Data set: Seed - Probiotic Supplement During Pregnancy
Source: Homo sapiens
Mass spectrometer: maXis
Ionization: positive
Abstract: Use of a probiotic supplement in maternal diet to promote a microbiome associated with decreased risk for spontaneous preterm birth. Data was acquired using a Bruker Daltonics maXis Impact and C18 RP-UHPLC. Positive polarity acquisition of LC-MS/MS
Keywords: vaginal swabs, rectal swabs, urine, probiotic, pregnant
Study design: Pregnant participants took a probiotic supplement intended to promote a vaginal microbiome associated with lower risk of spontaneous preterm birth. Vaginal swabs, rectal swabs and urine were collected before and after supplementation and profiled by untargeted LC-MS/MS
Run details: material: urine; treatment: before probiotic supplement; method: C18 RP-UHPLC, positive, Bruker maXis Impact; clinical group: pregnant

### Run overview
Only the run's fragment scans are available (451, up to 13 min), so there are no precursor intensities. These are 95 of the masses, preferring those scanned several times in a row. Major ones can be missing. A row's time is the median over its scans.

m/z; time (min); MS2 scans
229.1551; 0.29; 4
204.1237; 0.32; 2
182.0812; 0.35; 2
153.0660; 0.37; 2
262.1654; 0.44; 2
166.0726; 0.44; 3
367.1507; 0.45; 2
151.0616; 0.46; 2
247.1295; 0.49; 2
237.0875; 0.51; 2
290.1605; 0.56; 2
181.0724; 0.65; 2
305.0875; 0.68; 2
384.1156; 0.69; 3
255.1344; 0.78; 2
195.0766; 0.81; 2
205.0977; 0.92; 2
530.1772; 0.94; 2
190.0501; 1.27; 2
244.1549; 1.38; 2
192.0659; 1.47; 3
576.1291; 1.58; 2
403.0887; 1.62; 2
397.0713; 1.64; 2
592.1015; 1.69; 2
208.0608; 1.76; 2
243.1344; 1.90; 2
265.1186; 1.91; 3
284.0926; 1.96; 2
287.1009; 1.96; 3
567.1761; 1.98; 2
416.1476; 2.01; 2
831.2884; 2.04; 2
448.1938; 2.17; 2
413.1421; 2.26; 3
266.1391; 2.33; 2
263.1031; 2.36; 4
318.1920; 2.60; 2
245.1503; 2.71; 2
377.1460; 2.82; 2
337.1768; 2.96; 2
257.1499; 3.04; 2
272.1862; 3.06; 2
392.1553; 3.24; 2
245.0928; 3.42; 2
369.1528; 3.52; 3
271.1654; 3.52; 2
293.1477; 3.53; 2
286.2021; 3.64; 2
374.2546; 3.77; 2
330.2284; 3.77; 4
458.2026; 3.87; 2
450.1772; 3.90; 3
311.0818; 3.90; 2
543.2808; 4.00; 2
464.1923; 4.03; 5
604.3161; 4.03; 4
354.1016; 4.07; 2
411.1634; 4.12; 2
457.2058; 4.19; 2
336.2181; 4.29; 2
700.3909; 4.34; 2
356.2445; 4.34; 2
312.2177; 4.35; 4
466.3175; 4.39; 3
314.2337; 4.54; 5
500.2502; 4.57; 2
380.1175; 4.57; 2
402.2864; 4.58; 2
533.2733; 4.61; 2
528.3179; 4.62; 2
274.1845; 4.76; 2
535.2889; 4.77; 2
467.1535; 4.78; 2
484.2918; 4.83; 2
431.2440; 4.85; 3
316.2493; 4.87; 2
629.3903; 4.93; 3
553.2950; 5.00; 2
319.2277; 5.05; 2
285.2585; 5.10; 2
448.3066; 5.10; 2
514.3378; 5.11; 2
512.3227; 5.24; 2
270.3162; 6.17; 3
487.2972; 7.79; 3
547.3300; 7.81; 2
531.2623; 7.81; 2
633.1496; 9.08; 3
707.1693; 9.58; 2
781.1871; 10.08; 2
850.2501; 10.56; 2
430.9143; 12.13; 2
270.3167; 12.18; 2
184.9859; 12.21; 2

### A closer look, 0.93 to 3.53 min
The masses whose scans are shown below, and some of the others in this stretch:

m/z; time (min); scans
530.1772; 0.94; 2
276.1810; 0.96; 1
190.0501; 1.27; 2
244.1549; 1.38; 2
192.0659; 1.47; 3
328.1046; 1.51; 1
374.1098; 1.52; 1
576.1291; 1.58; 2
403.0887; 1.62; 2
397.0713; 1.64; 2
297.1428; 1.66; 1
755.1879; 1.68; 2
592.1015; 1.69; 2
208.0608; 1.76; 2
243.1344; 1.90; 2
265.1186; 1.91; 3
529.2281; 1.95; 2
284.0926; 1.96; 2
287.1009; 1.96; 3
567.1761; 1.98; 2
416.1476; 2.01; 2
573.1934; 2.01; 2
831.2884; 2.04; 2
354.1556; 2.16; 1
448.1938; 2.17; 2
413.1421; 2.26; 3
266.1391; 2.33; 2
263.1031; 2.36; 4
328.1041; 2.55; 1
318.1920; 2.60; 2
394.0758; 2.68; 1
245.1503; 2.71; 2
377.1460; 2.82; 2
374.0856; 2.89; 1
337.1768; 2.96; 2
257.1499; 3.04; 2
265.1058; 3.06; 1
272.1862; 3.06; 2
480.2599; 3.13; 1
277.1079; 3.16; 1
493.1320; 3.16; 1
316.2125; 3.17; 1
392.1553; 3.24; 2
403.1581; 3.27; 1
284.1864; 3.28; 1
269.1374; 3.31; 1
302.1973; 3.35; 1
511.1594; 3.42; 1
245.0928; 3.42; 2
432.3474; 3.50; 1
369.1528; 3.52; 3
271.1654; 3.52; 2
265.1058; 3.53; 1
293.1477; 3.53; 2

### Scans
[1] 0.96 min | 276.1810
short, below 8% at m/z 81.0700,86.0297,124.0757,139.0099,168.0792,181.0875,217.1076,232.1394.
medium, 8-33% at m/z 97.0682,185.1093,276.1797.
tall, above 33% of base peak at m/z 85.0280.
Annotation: Tentative composition C13H26NO5+. Confidence 0.57.

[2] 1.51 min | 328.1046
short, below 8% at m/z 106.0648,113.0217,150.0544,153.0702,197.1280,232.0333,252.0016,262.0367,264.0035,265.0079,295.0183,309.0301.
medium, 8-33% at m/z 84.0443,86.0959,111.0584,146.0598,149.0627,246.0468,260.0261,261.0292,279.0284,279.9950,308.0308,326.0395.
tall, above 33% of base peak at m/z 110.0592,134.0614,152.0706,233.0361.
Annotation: Precursor loses C6H8O6 to 152.0706. [M+H]+ of C14H17NO8; a weak lead is Acetaminophen glucuronide, CC(=O)Nc1ccc(OC2OC(C(=O)O)C(O)C(O)C2O)cc1 or something close to it.

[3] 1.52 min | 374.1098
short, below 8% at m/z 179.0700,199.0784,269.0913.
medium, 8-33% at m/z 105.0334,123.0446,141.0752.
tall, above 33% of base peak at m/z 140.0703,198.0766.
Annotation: Precursor loses C6H8O6 to 198.0766. Fragments with one fitting formula: 140.0703 C7H10NO2+. Candidate ion formulas, none certain: C12H22N3NaO7P+, score 0.20.

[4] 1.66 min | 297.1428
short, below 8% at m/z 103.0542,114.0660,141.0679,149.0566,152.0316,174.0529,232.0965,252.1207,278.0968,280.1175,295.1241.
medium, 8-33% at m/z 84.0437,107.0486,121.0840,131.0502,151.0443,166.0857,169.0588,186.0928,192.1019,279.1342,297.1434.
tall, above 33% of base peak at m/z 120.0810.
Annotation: Tentative composition C12H22N2NaO5+. Another ion of the same compound would help confirm this. Confidence 0.66.

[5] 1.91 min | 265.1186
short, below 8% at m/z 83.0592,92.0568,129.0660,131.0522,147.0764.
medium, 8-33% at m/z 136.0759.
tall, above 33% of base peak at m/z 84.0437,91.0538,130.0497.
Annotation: [M+H]+, C13H16N2O4, NC(=O)CCC(NC(=O)Cc1ccccc1)C(=O)O, Phenylacetylglutamine [level 2]. Belongs to Carboxylic acids and derivatives.

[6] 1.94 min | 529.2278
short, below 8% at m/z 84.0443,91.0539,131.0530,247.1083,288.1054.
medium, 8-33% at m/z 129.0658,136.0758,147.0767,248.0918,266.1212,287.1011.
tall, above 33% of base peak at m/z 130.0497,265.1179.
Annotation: Comes out with scan 5, and together they fit one molecule, C13H16N2O4, as [M+H]+ there and [2M+H]+ here. That would make the ion C26H33N4O8+.

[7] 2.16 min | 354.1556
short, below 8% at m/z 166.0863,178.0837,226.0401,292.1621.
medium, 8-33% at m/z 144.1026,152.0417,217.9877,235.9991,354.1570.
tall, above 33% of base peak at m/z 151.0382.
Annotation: Ion C17H24NO7+, likely [M+H]+ of C17H23NO7; structure open. A better scan would help confirm this. Confidence 0.77.
Structure candidates for C17H23NO7 [M+H]+, most likely first:
- COc1cc(C(=O)CC(=O)OC(CC(=O)[O-])C[N+](C)(C)C)ccc1O (in silico) (17%)
- not listed (83%)

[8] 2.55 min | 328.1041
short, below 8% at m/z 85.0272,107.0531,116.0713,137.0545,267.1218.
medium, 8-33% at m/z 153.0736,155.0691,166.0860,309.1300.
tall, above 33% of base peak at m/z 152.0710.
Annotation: Precursor loses C6H8O6 to 152.0710. [M+H]+ of C14H17NO8; a weak lead is Acetaminophen glucuronide, CC(=O)Nc1ccc(OC2OC(C(=O)O)C(O)C(O)C2O)cc1 or something close to it. A better scan would help confirm this. Confidence 0.67.
Structure candidates for C14H17NO8 [M+H]+, most likely first:
- Acetaminophen glucuronide, CC(=O)Nc1ccc(OC2OC(C(=O)O)C(O)C(O)C2O)cc1 (24%)
- CC(=O)Nc1ccccc1OC1OC(C(=O)O)C(O)C(O)C1O (3%)
- not listed (73%)

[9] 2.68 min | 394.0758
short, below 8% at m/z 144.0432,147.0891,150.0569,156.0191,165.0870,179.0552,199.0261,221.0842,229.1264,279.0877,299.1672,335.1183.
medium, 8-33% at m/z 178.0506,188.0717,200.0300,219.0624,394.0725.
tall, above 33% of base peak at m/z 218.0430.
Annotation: Precursor loses C6H8O6 to 218.0430. Ion C15H17NNaO10+, likely [M+Na]+ of C15H17NO10; structure open. Another ion of the same compound would help confirm this. Confidence 0.88.

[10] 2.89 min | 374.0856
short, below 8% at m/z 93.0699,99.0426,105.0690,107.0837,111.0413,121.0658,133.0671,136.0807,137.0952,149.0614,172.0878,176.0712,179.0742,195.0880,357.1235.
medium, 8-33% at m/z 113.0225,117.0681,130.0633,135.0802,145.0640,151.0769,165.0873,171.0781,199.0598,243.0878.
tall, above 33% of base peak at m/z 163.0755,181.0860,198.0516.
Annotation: Precursor loses C6H8O6 to 198.0516. Ion C16H17NNaO8+, likely [M+Na]+ of C16H17NO8; structure open. A better scan would help confirm this. Confidence 0.79.

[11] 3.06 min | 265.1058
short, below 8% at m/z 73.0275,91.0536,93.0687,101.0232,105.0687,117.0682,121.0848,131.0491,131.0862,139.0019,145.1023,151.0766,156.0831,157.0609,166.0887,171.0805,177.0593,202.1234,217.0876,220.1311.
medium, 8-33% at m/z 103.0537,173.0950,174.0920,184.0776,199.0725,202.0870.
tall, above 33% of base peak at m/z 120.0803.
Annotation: Fragments with one fitting formula: 120.0803 C8H10N+, 103.0537 C8H7+, 101.0232 C4H5O3+, 91.0536 C7H7+.

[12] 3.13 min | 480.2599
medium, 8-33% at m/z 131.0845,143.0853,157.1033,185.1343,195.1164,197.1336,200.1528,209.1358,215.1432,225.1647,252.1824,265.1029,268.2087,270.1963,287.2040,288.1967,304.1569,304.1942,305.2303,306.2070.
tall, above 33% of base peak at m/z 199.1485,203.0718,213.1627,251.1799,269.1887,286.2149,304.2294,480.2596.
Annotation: Ion C25H38NO8+, likely [M+H]+ of C25H37NO8; structure open.

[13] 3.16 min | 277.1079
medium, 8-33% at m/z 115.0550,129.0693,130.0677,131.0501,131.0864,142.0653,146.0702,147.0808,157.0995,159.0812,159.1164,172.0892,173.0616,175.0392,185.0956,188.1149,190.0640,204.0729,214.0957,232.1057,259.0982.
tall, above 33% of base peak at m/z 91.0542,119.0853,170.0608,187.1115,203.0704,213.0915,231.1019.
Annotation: Precursor loses CH2O2 to 231.1019, CH2O2 + H2O to 213.0915, C6H10O4 to 131.0501. Ion C15H17O5+, likely [M+H]+ of C15H16O5; structure open. Confidence 0.89.

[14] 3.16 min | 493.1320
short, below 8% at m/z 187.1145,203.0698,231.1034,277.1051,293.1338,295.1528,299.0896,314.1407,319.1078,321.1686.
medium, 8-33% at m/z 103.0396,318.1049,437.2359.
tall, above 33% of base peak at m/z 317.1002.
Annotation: Ion C21H26NaO12+, likely [M+Na]+ of C21H26O12; structure open. Confidence 0.80.

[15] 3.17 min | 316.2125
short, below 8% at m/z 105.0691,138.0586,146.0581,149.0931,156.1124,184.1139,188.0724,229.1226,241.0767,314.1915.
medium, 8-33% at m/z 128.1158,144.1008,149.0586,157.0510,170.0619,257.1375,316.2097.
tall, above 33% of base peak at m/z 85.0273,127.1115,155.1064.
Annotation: Likely the lipid CAR 9:1;O (C16H29NO5, [M+H]+). A better scan would help confirm this. Confidence 0.79.

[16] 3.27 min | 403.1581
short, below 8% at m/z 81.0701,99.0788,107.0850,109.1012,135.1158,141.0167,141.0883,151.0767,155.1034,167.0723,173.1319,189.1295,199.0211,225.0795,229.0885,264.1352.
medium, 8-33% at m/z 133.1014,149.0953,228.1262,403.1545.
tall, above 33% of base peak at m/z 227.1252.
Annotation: Precursor loses C6H8O6 to 227.1252. Ion C16H28NaO10+, likely [M+Na]+ of C16H28O10; structure open. Confidence 0.75.

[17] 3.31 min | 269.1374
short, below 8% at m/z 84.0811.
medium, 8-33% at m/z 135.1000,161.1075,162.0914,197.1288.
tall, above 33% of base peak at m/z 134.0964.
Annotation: Fragments with one fitting formula: 161.1075 C10H13N2+, 134.0964 C9H12N+.

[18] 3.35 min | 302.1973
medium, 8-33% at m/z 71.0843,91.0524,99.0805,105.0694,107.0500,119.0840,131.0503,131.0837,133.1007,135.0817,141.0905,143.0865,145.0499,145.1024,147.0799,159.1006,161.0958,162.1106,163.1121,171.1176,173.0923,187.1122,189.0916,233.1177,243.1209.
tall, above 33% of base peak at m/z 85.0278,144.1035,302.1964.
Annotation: Tentative composition C15H28NO5+. Confidence 0.80.

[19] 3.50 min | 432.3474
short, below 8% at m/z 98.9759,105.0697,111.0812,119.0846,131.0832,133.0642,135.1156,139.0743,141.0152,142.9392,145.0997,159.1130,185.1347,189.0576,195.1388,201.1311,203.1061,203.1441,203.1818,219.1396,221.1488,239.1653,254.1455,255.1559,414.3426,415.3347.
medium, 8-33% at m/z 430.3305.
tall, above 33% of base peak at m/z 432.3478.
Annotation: Tentative composition C27H46NO3+.

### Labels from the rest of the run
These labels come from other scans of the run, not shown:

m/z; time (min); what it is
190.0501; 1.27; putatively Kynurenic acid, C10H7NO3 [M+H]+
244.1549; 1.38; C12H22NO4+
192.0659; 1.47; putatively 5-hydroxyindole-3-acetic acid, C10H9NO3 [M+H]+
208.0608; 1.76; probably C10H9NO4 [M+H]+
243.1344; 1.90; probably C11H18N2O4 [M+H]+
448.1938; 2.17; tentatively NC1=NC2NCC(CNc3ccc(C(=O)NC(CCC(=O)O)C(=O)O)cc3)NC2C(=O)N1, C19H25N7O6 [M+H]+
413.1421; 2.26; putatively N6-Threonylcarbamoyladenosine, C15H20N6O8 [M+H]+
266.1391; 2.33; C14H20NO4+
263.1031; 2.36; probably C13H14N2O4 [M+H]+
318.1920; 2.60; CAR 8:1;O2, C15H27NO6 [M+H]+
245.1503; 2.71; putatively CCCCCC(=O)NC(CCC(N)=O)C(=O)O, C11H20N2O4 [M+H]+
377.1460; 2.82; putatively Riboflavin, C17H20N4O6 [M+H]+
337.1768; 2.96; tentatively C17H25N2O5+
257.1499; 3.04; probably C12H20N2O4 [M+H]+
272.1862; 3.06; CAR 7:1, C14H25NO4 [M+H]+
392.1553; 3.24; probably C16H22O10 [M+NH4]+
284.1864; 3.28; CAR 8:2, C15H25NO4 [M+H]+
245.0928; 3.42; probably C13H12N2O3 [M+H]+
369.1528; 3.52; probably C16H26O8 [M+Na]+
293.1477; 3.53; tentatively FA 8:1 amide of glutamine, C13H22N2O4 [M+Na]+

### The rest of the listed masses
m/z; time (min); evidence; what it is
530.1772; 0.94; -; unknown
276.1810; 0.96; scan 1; tentatively C13H26NO5+
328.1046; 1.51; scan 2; tentatively Acetaminophen glucuronide or an isomer, C14H17NO8 [M+H]+
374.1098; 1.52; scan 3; unknown
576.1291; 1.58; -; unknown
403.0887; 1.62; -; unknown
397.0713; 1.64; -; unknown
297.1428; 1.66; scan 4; tentatively C12H22N2NaO5+
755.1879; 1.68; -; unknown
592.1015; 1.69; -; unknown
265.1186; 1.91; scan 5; putatively Phenylacetylglutamine, C13H16N2O4 [M+H]+
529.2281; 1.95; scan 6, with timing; probably [2M+H]+ of the molecule that gives 265.1186 (putatively Phenylacetylglutamine)
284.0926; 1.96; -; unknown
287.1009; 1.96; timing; probably [M+Na]+ of the molecule that gives 265.1186 (putatively Phenylacetylglutamine)
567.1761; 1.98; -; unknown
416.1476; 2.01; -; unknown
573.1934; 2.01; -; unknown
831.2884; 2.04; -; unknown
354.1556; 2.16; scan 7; probably C17H23NO7 [M+H]+
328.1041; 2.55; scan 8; tentatively Acetaminophen glucuronide or an isomer, C14H17NO8 [M+H]+
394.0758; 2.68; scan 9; probably C15H17NO10 [M+Na]+
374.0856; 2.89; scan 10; probably C16H17NO8 [M+Na]+
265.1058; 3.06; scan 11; unknown
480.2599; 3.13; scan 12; probably C25H37NO8 [M+H]+
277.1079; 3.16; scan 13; probably C15H16O5 [M+H]+
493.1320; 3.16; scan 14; probably C21H26O12 [M+Na]+
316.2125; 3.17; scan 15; likely CAR 9:1;O, C16H29NO5 [M+H]+
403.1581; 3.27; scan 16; probably C16H28O10 [M+Na]+
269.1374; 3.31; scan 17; unknown
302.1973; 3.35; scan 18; tentatively C15H28NO5+
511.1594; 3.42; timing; probably [2M+Na]+ of the molecule that gives 245.0928 (C13H12N2O3)
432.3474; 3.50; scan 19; tentatively C27H46NO3+
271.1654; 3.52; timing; probably [M+H]+ of the molecule that gives 293.1477 (tentatively FA 8:1 amide of glutamine)
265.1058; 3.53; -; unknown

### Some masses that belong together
- At 1.91 min, 3 masses probably come from one molecule, putatively Phenylacetylglutamine (C13H16N2O4): 265.1186 [M+H]+, 287.1009 [M+Na]+ and 529.2281 [2M+H]+.
- At 3.42 min, 2 masses probably come from one molecule, C13H12N2O3: 245.0928 [M+H]+ and 511.1594 [2M+Na]+.
- At 3.53 min, 2 masses probably come from one molecule, tentatively FA 8:1 amide of glutamine (C13H22N2O4): 293.1477 [M+Na]+ and 271.1654 [M+H]+.